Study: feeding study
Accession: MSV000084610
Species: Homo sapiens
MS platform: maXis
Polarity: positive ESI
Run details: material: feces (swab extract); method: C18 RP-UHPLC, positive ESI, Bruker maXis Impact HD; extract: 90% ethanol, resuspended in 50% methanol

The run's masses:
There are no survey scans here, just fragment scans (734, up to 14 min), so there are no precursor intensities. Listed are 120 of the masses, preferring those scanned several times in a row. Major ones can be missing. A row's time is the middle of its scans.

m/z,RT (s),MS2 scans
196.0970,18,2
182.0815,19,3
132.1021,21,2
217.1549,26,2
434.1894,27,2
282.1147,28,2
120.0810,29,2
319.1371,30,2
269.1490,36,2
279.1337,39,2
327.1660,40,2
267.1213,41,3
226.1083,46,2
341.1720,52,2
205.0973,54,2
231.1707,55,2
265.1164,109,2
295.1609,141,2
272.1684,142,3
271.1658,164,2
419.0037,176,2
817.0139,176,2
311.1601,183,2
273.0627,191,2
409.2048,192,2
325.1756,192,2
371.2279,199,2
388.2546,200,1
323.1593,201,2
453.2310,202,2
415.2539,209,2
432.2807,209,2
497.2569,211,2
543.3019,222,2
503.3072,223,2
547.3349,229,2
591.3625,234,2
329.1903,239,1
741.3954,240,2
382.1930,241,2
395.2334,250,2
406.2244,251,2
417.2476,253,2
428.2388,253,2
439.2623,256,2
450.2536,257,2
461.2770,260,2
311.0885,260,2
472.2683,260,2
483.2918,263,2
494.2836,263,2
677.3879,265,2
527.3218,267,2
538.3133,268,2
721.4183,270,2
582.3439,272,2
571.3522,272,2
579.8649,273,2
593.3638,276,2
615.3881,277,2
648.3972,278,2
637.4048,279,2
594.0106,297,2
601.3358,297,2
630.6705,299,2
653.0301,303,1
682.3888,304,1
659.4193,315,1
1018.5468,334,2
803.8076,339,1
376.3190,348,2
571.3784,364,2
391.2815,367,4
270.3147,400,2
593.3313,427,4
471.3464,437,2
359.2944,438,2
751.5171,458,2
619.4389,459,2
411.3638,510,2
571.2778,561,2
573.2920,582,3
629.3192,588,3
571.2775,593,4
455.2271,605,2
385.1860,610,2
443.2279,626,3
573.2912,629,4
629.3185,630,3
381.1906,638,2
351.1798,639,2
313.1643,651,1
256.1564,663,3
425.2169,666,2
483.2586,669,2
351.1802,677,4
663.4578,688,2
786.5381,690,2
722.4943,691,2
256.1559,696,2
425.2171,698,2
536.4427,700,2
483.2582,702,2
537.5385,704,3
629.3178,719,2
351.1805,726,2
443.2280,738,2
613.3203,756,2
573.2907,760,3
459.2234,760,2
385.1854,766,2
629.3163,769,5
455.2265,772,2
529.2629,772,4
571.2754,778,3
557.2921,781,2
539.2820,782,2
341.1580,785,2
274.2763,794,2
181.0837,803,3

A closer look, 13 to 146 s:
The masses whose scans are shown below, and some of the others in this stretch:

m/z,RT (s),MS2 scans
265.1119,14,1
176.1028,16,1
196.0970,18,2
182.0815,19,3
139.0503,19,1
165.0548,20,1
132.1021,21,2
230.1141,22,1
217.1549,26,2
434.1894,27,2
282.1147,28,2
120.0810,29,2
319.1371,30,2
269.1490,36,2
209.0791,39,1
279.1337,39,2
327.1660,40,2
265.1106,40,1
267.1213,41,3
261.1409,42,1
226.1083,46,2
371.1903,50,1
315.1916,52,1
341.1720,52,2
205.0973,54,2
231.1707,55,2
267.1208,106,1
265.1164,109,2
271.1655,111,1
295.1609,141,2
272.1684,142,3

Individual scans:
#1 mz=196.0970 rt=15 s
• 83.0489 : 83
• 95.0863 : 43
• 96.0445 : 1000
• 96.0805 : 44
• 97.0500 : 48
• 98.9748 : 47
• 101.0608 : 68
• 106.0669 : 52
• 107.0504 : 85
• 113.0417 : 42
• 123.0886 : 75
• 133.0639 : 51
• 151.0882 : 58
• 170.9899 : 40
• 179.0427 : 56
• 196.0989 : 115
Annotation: Ion C10H14NO3+, likely [M+H]+ of C10H13NO3; structure open.
Peak assignments: 83.0489: C5H7O+ | 95.0863: C7H11+ | 96.0445: C5H6NO+ | 96.0805: C6H10N+ | 101.0608: C5H9O2+ | 106.0669: C7H8N+ | 107.0504: C7H7O+ | 133.0639: C9H9O+ | 196.0989: precursor

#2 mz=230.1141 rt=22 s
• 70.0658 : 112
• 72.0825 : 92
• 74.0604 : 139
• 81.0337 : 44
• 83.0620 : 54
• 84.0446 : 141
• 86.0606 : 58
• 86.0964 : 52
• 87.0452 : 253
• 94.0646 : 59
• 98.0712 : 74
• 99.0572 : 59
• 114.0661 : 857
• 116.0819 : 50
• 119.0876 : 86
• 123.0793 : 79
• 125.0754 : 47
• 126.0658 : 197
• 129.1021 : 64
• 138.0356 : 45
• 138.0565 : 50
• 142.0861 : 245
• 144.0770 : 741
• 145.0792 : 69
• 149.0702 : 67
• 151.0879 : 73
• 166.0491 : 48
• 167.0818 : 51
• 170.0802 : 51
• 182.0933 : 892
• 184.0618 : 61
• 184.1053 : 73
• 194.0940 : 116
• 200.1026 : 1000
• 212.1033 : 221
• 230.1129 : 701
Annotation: Ion formula probably C9H16N3O4+. A better scan would help confirm this.
Peak assignments: 70.0658: C4H8N+ | 72.0825: C4H10N+ | 74.0604: C3H8NO+ | 81.0337: C5H5O+ | 83.0620: C4H7N2+ | 84.0446: C4H6NO+ | 86.0606: C4H8NO+ | 86.0964: C5H12N+ | 87.0452: C4H7O2+ | 94.0646: C6H8N+ | 98.0712: C4H8N3+ | 99.0572: C4H7N2O+ | 114.0661: C4H8N3O+ | 116.0819: C4H10N3O+ | 126.0658: C5H8N3O+ | 129.1021: C6H13N2O+ | 138.0565: C7H8NO2+ | 142.0861: C7H12NO2+ | 144.0770: C5H10N3O2+ | 149.0702: C8H9N2O+ | 151.0879: C8H11N2O+ | 166.0491: C8H8NO3+ | 167.0818: C8H11N2O2+ | 170.0802: C8H12NO3+ | 182.0933: C8H12N3O2+ | 184.0618: C8H10NO4+ | 194.0940: C9H12N3O2+ | 200.1026: C8H14N3O3+ | 212.1033: C9H14N3O3+ | 230.1129: precursor

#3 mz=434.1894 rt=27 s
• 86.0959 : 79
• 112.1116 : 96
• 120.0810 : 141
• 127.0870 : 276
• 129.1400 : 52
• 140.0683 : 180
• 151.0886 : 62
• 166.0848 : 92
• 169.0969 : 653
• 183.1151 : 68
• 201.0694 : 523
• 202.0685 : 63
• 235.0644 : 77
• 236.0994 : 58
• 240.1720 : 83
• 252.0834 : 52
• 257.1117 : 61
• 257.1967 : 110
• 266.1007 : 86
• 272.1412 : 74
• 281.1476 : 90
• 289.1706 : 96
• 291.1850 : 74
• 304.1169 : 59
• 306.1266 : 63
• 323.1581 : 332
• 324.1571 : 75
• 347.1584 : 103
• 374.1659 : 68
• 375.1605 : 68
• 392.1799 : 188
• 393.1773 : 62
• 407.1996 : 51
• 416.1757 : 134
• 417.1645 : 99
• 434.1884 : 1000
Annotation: Ion C17H32N5O4S2+, likely [M+H]+ of C17H31N5O4S2; structure open. A better scan would help confirm this.
Peak assignments: 86.0959: C5H12N+ | 112.1116: C7H14N+ | 120.0810: C8H10N+ | 127.0870: C6H11N2O+ | 129.1400: C7H17N2+ | 169.0969: C8H13N2O2+ | 202.0685: C12H12NS+ | 240.1720: C12H22N3O2+ | 289.1706: C12H25N4O2S+ | 304.1169: C12H22N3O2S2+ | 324.1571: C16H26N3S2+ | 374.1659: C15H28N5O2S2+ | 392.1799: C15H30N5O3S2+ | 416.1757: C17H30N5O3S2+ | 417.1645: C17H29N4O4S2+ | 434.1884: precursor

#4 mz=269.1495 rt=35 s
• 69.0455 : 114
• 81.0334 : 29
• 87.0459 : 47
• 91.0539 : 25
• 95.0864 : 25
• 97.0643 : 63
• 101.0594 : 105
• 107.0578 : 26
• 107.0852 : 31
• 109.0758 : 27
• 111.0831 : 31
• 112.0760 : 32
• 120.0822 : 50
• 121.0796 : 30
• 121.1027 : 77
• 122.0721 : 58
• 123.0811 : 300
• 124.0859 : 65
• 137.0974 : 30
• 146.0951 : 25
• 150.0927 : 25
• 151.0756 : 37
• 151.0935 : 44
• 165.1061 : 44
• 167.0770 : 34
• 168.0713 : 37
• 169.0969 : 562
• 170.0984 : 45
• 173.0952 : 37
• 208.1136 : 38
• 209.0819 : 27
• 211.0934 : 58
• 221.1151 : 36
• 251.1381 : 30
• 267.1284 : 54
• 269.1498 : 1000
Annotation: Ion formula probably C13H21N2O4+. A better scan would help confirm this.
Structure candidates for C13H21N2O4 [M]+, most likely first: O=C(O)CCCCn1cc[n+](CCCCC(=O)O)c1 (in silico) (0.10) | something else (0.90)
Peak assignments: 69.0455: C3H5N2+ | 81.0334: C5H5O+ | 87.0459: C4H7O2+ | 91.0539: C7H7+ | 95.0864: C7H11+ | 97.0643: C6H9O+ | 101.0594: C5H9O2+ | 107.0852: C8H11+ | 109.0758: C6H9N2+ | 112.0760: C6H10NO+ | 120.0822: C8H10N+ | 121.1027: C9H13+ | 123.0811: C8H11O+ | 137.0974: C9H13O+ | 146.0951: C10H12N+ | 150.0927: C9H12NO+ | 151.0756: C9H11O2+ | 169.0969: C8H13N2O2+ | 173.0952: C12H13O+ | 209.0819: C11H13O4+ | 251.1381: C13H19N2O3+ | 269.1498: precursor

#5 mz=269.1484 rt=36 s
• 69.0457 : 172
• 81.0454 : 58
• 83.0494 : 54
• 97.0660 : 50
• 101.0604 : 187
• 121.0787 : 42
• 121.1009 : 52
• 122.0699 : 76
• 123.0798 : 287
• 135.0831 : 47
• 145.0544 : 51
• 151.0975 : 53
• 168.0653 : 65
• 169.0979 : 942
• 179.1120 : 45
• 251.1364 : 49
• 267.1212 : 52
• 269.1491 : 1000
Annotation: Ion formula probably C13H21N2O4+. A better scan would help confirm this.
Structure candidates for C13H21N2O4 [M]+, most likely first: O=C(O)CCCCn1cc[n+](CCCCC(=O)O)c1 (in silico) (0.10) | something else (0.90)
Peak assignments: 69.0457: C3H5N2+ | 81.0454: C4H5N2+ | 83.0494: C5H7O+ | 97.0660: C6H9O+ | 101.0604: C5H9O2+ | 121.1009: C9H13+ | 123.0798: C8H11O+ | 151.0975: C6H15O4+ | 168.0653: C8H10NO3+ | 169.0979: C8H13N2O2+ | 269.1491: precursor

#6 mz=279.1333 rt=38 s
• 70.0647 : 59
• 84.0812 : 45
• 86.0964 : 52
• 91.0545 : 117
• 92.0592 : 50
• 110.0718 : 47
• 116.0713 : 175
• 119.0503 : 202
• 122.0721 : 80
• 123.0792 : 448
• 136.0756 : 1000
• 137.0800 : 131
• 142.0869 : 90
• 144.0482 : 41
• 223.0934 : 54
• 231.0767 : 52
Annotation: Tentatively tyrosyl-proline, NC(Cc1ccc(O)cc1)C(=O)N1CCCC1C(=O)O or a related isomer (C14H18N2O4, [M+H]+).
Peak assignments: 70.0647: C4H8N+ | 84.0812: C5H10N+ | 86.0964: C5H12N+ | 91.0545: C7H7+ | 116.0713: C5H10NO2+ | 119.0503: C8H7O+ | 123.0792: C8H11O+ | 136.0756: C8H10NO+ | 142.0869: C7H12NO2+ | 231.0767: C12H11N2O3+

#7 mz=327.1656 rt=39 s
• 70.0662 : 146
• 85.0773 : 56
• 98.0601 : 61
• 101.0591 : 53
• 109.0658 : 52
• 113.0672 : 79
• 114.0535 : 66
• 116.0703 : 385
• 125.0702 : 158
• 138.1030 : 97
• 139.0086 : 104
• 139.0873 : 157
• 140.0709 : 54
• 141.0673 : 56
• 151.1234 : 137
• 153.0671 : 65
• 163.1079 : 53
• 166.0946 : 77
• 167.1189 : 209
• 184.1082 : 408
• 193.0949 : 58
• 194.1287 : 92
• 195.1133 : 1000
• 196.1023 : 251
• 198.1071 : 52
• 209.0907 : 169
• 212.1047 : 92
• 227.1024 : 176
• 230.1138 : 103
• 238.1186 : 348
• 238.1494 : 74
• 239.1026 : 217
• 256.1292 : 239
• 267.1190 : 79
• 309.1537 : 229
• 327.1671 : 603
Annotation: Ion C14H23N4O5+, likely [M+H]+ of C14H22N4O5; structure open.
Structure candidates for C14H22N4O5 [M+H]+, most likely first: Pro-Asn-Pro, NC(=O)CC(NC(=O)C1CCCN1)C(=O)N1CCCC1C(=O)O (0.05) | Asn-Pro-Pro, NC(=O)CC(N)C(=O)N1CCCC1C(=O)N1CCCC1C(=O)O (0.05) | something else (0.90)
Peak assignments: 70.0662: C4H8N+ | 85.0773: C4H9N2+ | 98.0601: C5H8NO+ | 101.0591: C5H9O2+ | 109.0658: C7H9O+ | 116.0703: C5H10NO2+ | 125.0702: C6H9N2O+ | 138.1030: C7H12N3+ | 139.0873: C7H11N2O+ | 140.0709: C7H10NO2+ | 141.0673: C6H9N2O2+ | 151.1234: C9H15N2+ | 153.0671: C7H9N2O2+ | 163.1079: C6H15N2O3+ | 167.1189: C9H15N2O+ | 184.1082: C8H14N3O2+ | 194.1287: C10H16N3O+ | 195.1133: C10H15N2O2+ | 227.1024: C10H15N2O4+ | 230.1138: C9H16N3O4+ | 238.1186: C11H16N3O3+ | 239.1026: C11H15N2O4+ | 256.1292: C11H18N3O4+ | 309.1537: C14H21N4O4+ | 327.1671: precursor

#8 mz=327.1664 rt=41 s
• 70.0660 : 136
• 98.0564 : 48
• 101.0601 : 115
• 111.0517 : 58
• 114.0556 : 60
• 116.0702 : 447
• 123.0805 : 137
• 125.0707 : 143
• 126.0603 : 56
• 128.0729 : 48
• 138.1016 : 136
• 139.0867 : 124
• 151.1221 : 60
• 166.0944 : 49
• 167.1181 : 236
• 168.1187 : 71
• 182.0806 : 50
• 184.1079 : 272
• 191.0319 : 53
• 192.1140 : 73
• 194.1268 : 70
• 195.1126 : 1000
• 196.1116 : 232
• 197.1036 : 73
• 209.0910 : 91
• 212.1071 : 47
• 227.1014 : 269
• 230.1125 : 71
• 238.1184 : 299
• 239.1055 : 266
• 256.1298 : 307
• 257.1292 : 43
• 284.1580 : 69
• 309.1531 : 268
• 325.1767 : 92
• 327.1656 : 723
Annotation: Ion C14H23N4O5+, likely [M+H]+ of C14H22N4O5; structure open.
Structure candidates for C14H22N4O5 [M+H]+, most likely first: Pro-Asn-Pro, NC(=O)CC(NC(=O)C1CCCN1)C(=O)N1CCCC1C(=O)O (0.05) | Asn-Pro-Pro, NC(=O)CC(N)C(=O)N1CCCC1C(=O)N1CCCC1C(=O)O (0.05) | something else (0.90)
Peak assignments: 70.0660: C4H8N+ | 101.0601: C5H9O2+ | 114.0556: C5H8NO2+ | 116.0702: C5H10NO2+ | 123.0805: C8H11O+ | 125.0707: C6H9N2O+ | 138.1016: C7H12N3+ | 139.0867: C7H11N2O+ | 151.1221: C9H15N2+ | 167.1181: C9H15N2O+ | 182.0806: C9H12NO3+ | 184.1079: C8H14N3O2+ | 192.1140: C10H14N3O+ | 195.1126: C10H15N2O2+ | 197.1036: C8H13N4O2+ | 227.1014: C10H15N2O4+ | 230.1125: C9H16N3O4+ | 238.1184: C11H16N3O3+ | 256.1298: C11H18N3O4+ | 284.1580: C13H22N3O4+ | 309.1531: C14H21N4O4+ | 327.1656: precursor

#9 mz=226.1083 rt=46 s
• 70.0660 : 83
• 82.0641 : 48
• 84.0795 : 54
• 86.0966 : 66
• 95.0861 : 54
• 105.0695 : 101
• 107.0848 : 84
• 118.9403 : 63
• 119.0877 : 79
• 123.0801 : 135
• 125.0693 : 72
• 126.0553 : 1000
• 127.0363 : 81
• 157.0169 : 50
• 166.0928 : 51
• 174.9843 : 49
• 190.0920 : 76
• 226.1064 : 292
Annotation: Ion C11H16NO4+, likely [M+H]+ of C11H15NO4; structure open. A better scan would help confirm this.
Structure candidates for C11H15NO4 [M+H]+, most likely first: 5-(3-hydroxy-2-methyl-4-oxo-1-pyridinyl)pentanoic acid, Cc1c(O)c(=O)ccn1CCCCC(=O)O (0.20) | something else (0.80)
Peak assignments: 70.0660: C4H8N+ | 82.0641: C5H8N+ | 84.0795: C5H10N+ | 86.0966: C5H12N+ | 95.0861: C7H11+ | 105.0695: C8H9+ | 107.0848: C8H11+ | 123.0801: C8H11O+ | 126.0553: C6H8NO2+ | 226.1064: precursor

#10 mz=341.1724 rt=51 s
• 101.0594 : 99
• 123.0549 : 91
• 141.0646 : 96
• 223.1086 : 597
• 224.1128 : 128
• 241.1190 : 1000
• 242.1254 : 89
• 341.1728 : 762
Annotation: Formula candidates: C16H25N2O6+, score 0.08.

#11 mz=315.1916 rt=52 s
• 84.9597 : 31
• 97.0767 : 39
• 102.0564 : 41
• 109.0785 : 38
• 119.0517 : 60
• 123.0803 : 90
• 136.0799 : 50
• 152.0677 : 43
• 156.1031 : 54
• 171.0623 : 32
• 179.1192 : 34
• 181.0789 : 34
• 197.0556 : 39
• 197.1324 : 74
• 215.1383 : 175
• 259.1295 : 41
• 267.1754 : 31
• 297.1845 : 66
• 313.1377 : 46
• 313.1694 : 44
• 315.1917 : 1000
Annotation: Losses from the precursor: C4H8 to 259.1295. Low-mass fragments fit 102.0564 C4H8NO2+.

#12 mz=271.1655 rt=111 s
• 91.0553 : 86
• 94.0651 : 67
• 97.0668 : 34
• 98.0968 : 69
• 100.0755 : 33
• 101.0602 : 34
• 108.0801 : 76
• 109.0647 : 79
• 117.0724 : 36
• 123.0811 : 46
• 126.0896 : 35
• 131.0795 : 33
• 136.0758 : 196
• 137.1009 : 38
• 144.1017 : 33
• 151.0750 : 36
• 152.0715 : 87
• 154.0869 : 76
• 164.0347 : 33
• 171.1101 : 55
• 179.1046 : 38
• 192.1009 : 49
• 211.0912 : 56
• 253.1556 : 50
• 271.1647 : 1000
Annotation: Ion formula probably C13H23N2O4+. This ion alone may not settle the call.
Peak assignments: 91.0553: C7H7+ | 94.0651: C6H8N+ | 97.0668: C6H9O+ | 98.0968: C6H12N+ | 100.0755: C5H10NO+ | 101.0602: C5H9O2+ | 108.0801: C7H10N+ | 109.0647: C7H9O+ | 123.0811: C8H11O+ | 136.0758: C8H10NO+ | 144.1017: C7H14NO2+ | 151.0750: C9H11O2+ | 152.0715: C8H10NO2+ | 154.0869: C8H12NO2+ | 179.1046: C6H15N2O4+ | 192.1009: C11H14NO2+ | 253.1556: C13H21N2O3+ | 271.1647: precursor

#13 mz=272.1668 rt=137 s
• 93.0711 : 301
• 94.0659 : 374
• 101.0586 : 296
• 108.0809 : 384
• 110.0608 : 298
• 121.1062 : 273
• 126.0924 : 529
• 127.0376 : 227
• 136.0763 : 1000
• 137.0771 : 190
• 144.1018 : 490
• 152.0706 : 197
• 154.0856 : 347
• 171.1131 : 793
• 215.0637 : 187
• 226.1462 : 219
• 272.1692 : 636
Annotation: Low-mass fragments fit 94.0659 C6H8N+, 93.0711 C7H9+.

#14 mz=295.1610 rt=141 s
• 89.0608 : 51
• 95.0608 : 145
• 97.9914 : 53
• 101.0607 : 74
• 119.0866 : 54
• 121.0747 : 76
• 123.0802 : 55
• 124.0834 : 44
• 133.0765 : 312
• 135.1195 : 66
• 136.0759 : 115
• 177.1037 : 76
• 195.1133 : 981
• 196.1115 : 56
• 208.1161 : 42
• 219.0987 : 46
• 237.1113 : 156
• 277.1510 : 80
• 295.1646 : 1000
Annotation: Ion formula probably C15H23N2O4+.
Peak assignments: 95.0608: C5H7N2+ | 101.0607: C5H9O2+ | 119.0866: C9H11+ | 121.0747: C7H9N2+ | 123.0802: C8H11O+ | 133.0765: C8H9N2+ | 136.0759: C8H10NO+ | 177.1037: C10H13N2O+ | 195.1133: C10H15N2O2+ | 196.1115: C14H14N+ | 237.1113: C13H17O4+ | 295.1646: precursor

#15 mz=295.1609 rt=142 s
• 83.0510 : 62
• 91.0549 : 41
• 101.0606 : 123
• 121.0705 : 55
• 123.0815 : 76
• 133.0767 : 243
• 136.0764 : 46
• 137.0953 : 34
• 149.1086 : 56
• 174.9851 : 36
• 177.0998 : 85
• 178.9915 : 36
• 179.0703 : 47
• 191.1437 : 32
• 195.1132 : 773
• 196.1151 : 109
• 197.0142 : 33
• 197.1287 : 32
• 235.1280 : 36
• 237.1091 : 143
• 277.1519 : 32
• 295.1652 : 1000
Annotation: Ion formula probably C15H23N2O4+.
Peak assignments: 83.0510: C5H7O+ | 91.0549: C7H7+ | 101.0606: C5H9O2+ | 123.0815: C8H11O+ | 133.0767: C8H9N2+ | 136.0764: C8H10NO+ | 137.0953: C9H13O+ | 149.1086: C9H13N2+ | 179.0703: C10H11O3+ | 191.1437: C13H19O+ | 195.1132: C10H15N2O2+ | 197.1287: C10H17N2O2+ | 295.1652: precursor

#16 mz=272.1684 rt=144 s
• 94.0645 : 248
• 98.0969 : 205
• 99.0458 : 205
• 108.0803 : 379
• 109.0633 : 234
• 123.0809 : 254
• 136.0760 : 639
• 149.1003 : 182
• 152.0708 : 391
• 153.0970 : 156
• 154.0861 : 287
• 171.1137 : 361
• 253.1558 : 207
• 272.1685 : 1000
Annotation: Formula candidates: C14H26NO2S+, score 0.47. Low-mass fragments fit 99.0458 C5H7O2+, 98.0969 C6H12N+.

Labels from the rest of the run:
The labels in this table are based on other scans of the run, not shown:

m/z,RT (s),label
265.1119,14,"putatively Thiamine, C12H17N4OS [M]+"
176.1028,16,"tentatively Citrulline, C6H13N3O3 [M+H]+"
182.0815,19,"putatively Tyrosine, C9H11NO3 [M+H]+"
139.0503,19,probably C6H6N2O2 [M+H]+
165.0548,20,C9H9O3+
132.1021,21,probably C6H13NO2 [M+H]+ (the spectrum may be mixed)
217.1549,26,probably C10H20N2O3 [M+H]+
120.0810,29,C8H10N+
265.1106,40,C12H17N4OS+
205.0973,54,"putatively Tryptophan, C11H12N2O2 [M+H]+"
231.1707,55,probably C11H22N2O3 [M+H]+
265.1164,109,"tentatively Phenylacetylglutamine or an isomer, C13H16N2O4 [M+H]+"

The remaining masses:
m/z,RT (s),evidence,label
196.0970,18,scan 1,probably C10H13NO3 [M+H]+
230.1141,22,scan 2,tentatively C9H16N3O4+
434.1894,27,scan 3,probably C17H31N5O4S2 [M+H]+
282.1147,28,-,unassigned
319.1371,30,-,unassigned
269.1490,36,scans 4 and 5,tentatively C13H21N2O4+
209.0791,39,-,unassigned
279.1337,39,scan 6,"tentatively tyrosyl-proline or an isomer, C14H18N2O4 [M+H]+"
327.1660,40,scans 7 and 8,probably C14H22N4O5 [M+H]+
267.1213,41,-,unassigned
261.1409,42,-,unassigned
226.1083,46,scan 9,probably C11H15NO4 [M+H]+
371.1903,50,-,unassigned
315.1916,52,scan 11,unassigned
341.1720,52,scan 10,unassigned
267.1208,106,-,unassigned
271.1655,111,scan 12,tentatively C13H23N2O4+
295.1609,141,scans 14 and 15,tentatively C15H23N2O4+
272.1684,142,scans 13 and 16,unassigned